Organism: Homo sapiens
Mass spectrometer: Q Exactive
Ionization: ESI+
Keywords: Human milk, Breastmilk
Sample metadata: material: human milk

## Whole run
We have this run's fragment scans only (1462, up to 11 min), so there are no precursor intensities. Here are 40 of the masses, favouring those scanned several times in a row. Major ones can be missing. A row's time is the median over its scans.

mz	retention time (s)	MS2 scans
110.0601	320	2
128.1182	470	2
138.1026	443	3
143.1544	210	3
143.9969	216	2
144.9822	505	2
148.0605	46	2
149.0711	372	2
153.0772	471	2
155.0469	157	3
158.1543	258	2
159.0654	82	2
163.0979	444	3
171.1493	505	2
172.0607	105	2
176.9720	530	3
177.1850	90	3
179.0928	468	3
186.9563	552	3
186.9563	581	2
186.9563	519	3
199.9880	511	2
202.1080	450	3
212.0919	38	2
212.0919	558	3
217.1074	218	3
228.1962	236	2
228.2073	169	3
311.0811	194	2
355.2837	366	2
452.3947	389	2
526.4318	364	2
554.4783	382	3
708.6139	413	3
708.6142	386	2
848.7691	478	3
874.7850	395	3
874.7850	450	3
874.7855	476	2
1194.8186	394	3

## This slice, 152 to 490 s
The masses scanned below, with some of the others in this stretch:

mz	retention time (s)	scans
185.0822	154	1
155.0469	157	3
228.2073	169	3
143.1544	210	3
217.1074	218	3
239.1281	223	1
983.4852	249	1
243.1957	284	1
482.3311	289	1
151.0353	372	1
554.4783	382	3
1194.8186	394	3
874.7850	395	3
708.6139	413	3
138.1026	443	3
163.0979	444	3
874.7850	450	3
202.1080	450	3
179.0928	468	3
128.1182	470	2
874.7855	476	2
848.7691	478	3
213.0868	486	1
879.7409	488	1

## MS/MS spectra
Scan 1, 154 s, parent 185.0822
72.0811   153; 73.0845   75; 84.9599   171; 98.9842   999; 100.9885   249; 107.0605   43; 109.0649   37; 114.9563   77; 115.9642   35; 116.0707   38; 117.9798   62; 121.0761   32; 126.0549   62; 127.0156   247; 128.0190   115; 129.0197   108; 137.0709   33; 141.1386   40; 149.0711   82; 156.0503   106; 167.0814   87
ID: Precursor loses C4H8 to 129.0197.

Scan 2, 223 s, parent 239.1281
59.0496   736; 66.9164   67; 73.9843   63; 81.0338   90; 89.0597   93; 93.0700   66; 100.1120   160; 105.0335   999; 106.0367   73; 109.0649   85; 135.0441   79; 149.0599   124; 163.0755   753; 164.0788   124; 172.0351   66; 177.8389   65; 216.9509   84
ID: Tentative composition C13H19O4+. Confidence 0.71.
Peaks:
- 163.0755 C10H11O2+ (loss of C3H8O2)
- 149.0599 C9H9O2+ (loss of C4H10O2)
- 135.0441 C8H7O2+
- 109.0649 C7H9O+
- 105.0335 C7H5O+
- 93.0700 C7H9+
- 89.0597 C4H9O2+
- 81.0338 C5H5O+
- 59.0496 C3H7O+

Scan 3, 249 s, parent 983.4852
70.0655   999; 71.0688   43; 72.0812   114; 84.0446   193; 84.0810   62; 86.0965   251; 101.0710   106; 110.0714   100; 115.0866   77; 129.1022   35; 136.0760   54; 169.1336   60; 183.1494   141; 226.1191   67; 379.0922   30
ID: Low-mass fragments fit 169.1336 C9H17N2O+, 136.0760 C8H10NO+, 115.0866 C5H11N2O+, 110.0714 C5H8N3+, 101.0710 C4H9N2O+, 86.0965 C5H12N+, 84.0810 C5H10N+, 84.0446 C4H6NO+, 72.0812 C4H10N+, 70.0655 C4H8N+. Possible markers: 86.0965 (leucine or isoleucine immonium), 84.0446 (glutamate or glutamine fragment), 70.0655 (proline immonium).

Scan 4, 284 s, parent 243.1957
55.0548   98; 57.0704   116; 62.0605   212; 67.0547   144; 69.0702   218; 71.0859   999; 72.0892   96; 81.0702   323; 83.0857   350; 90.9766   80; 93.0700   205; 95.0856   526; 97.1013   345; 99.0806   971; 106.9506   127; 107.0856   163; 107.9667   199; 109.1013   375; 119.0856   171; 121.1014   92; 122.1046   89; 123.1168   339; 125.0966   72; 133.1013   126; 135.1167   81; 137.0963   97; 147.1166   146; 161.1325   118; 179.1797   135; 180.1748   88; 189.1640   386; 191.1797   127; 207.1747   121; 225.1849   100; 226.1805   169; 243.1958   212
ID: Ion C14H27O3+, likely [M+H]+ of C14H26O3; structure open. Confidence 0.90.
Peaks:
- 243.1958 C14H27O3+ (precursor)
- 225.1849 C14H25O2+ (loss of H2O)
- 207.1747 C14H23O+ (loss of 2 H2O)
- 189.1640 C14H21+ (loss of 3 H2O)
- 179.1797 C13H23+ (loss of CH2O2 + H2O)
- 161.1325 C12H17+
- 147.1166 C11H15+
- 133.1013 C10H13+
- 125.0966 C8H13O+
- 123.1168 C9H15+
- 121.1014 C9H13+
- 119.0856 C9H11+
- 109.1013 C8H13+
- 107.0856 C8H11+
- 99.0806 C6H11O+
- 97.1013 C7H13+
- 95.0856 C7H11+
- 93.0700 C7H9+
- 83.0857 C6H11+
- 81.0702 C6H9+
- 71.0859 C5H11+
- 69.0702 C5H9+
- 67.0547 C5H7+
- 57.0704 C4H9+
- 55.0548 C4H7+
Possible structures for C14H26O3 [M+H]+ (probability):
- 9-oxotetradecanoic acid, CCCCCC(=O)CCCCCCCC(=O)O, p=0.41
- something else, p=0.59

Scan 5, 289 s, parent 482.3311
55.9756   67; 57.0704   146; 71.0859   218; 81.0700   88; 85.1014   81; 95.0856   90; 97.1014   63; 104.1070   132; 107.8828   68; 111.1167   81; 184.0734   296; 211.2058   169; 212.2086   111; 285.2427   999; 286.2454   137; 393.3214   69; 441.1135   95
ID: Tentative formulas, best first: C27H48NO4S+, score 0.49. Low-mass fragments fit 111.1167 C8H15+, 104.1070 C5H14NO+, 97.1014 C7H13+, 95.0856 C7H11+, 85.1014 C6H13+, 81.0700 C6H9+, 71.0859 C5H11+, 57.0704 C4H9+.

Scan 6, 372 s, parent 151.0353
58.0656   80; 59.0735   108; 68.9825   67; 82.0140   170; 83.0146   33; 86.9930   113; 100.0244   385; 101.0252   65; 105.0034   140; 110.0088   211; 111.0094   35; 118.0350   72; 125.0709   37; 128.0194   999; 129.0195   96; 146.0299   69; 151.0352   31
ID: Reads as magnesium adduct ion (MgC5H7N2O2+). A better scan would help confirm this. Confidence 0.77.

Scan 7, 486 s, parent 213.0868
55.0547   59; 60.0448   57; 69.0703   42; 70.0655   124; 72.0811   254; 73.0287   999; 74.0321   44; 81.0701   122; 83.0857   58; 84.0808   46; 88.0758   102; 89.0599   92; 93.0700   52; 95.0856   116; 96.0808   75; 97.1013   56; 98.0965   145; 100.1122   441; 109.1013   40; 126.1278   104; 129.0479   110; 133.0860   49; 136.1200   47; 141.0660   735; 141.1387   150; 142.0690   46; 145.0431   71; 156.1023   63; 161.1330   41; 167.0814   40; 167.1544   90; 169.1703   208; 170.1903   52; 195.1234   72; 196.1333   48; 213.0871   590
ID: Tentative composition C9H13N2O4+. A better scan would help confirm this. Confidence 0.69.
Peaks:
- 213.0871 C9H13N2O4+ (precursor)
- 141.0660 C6H9N2O2+ (loss of C3H4O2)
- 109.1013 C8H13+
- 98.0965 C6H12N+
- 97.1013 C7H13+
- 96.0808 C6H10N+
- 95.0856 C7H11+
- 93.0700 C7H9+
- 89.0599 C4H9O2+
- 88.0758 C4H10NO+
- 84.0808 C5H10N+
- 83.0857 C6H11+
- 81.0701 C6H9+
- 73.0287 C3H5O2+
- 72.0811 C4H10N+
- 70.0655 C4H8N+
- 69.0703 C5H9+
- 60.0448 C2H6NO+
- 55.0547 C4H7+

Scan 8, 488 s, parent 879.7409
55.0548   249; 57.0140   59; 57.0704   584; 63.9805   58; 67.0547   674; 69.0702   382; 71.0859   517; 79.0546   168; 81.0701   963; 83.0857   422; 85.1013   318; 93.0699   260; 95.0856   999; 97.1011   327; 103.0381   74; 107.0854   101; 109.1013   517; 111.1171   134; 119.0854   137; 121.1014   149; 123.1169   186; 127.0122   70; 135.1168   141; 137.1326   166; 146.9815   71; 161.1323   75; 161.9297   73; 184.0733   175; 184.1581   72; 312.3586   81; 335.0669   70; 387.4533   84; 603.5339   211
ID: Ion C55H100NaO6+, likely [M+Na]+ of C55H100O6; structure open. Confidence 0.85.
Peaks:
- 161.1323 C12H17+
- 137.1326 C10H17+
- 135.1168 C10H15+
- 123.1169 C9H15+
- 121.1014 C9H13+
- 119.0854 C9H11+
- 111.1171 C8H15+
- 109.1013 C8H13+
- 107.0854 C8H11+
- 97.1011 C7H13+
- 95.0856 C7H11+
- 93.0699 C7H9+
- 85.1013 C6H13+
- 83.0857 C6H11+
- 81.0701 C6H9+
- 79.0546 C6H7+
- 71.0859 C5H11+
- 69.0702 C5H9+
- 67.0547 C5H7+
- 57.0704 C4H9+
- 55.0548 C4H7+

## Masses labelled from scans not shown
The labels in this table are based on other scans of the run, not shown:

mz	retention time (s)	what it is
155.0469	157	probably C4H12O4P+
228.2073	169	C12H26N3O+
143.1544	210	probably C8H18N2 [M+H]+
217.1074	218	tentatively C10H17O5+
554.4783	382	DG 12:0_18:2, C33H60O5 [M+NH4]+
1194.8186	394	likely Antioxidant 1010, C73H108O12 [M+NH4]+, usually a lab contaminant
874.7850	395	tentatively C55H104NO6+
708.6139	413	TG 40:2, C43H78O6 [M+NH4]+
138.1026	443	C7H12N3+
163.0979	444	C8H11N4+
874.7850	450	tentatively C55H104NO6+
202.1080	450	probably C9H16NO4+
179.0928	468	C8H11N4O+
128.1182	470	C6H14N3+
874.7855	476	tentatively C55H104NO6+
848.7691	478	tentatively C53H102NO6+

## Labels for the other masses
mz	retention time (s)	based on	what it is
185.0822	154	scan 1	unlabelled
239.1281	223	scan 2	tentatively C13H19O4+
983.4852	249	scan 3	unlabelled
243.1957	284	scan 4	probably C14H26O3 [M+H]+
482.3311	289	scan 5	unlabelled
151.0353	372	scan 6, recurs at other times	probably a magnesium adduct ion (perhaps background, or a peak's tail)
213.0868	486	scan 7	tentatively C9H13N2O4+
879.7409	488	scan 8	probably C55H100O6 [M+Na]+